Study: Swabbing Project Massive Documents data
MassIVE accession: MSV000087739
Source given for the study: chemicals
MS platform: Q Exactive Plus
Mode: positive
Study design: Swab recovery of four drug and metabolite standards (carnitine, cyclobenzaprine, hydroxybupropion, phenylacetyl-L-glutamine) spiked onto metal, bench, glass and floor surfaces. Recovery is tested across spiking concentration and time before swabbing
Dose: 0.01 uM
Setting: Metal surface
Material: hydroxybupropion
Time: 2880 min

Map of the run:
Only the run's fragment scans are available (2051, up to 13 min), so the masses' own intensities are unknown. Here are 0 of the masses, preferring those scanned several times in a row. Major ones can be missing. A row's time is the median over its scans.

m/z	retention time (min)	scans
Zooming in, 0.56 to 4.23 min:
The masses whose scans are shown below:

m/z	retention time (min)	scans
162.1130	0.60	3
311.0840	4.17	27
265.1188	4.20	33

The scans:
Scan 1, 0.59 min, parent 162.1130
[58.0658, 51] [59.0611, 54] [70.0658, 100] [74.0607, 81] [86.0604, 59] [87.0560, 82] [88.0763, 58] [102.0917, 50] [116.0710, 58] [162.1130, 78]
The ion is C7H16NO3+. Estimated probability 0.97.
Annotated peaks:
58.0658 = C3H8N+ loss of C4H8O3
70.0658 = C4H8N+ loss of C3H8O3
74.0607 = C3H8NO+ loss of C4H8O2
86.0604 = C4H8NO+ loss of C3H8O2
88.0763 = C4H10NO+ loss of C3H6O2
102.0917 = C5H12NO+ loss of C2H4O2
116.0710 = C5H10NO2+ loss of C2H6O
162.1130 = C7H16NO3+ precursor

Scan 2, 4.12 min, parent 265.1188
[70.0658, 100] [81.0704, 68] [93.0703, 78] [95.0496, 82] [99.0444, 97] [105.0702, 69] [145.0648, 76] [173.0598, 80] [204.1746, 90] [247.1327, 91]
Likely Phenylacetylglutamine, NC(=O)CCC(NC(=O)Cc1ccccc1)C(=O)O (C13H16N2O4, [M+H]+). Estimated probability 0.74. Likely class: Carboxylic acids and derivatives. A better scan would help confirm this.
Annotated peaks:
70.0658 = C4H8N+ loss of C9H9NO4
81.0704 = C6H9+ loss of C7H8N2O4
93.0703 = C7H9+ (piece *Cc1ccccc1)
95.0496 = C6H7O+ loss of C7H10N2O3
99.0444 = C5H7O2+ loss of C8H10N2O2
105.0702 = C8H9+ loss of C5H8N2O4
145.0648 = C10H9O+ loss of C3H8N2O3
173.0598 = C11H9O2+ loss of C2H8N2O2
Structure candidates for C13H16N2O4 [M+H]+, most likely first:
Phenylacetylglutamine, NC(=O)CCC(NC(=O)Cc1ccccc1)C(=O)O, p=0.74
NC(=O)CCC(NC(=O)C=CC1C=CC=C1)C(=O)O (in silico), p=0.03
not listed, p=0.23

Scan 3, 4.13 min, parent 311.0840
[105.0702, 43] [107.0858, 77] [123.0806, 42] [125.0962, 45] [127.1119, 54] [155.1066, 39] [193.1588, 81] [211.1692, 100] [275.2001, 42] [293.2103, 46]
Best ion formula, uncertain: C12H15N4O4S+. A better scan would help confirm this. Estimated probability 0.87.
Annotated peaks:
105.0702 = C8H9+
107.0858 = C8H11+
123.0806 = C8H11O+ loss of C4H4N4O3S
125.0962 = C8H13O+ loss of C4H2N4O3S
155.1066 = C9H15O2+ loss of C3N4O2S

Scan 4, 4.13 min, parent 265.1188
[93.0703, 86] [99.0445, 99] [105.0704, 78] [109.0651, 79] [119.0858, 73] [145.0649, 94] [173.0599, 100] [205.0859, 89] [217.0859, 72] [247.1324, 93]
Best ion formula, uncertain: C13H17N2O4+. Estimated probability 0.60.
Annotated peaks:
93.0703 = C7H9+ loss of C6H8N2O4
99.0445 = C5H7O2+ loss of C8H10N2O2
105.0704 = C8H9+ loss of C5H8N2O4
109.0651 = C7H9O+ loss of C6H8N2O3
119.0858 = C9H11+ loss of C4H6N2O4
145.0649 = C10H9O+ loss of C3H8N2O3
173.0599 = C11H9O2+ loss of C2H8N2O2
205.0859 = C12H13O3+ loss of CH4N2O

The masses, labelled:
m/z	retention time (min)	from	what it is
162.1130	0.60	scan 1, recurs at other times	C7H16NO3+ (perhaps background, or a peak's tail)
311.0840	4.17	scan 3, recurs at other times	tentatively C12H15N4O4S+ (perhaps background, or a peak's tail)
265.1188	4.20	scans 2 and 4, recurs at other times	likely Phenylacetylglutamine, C13H16N2O4 [M+H]+ (perhaps background, or a peak's tail)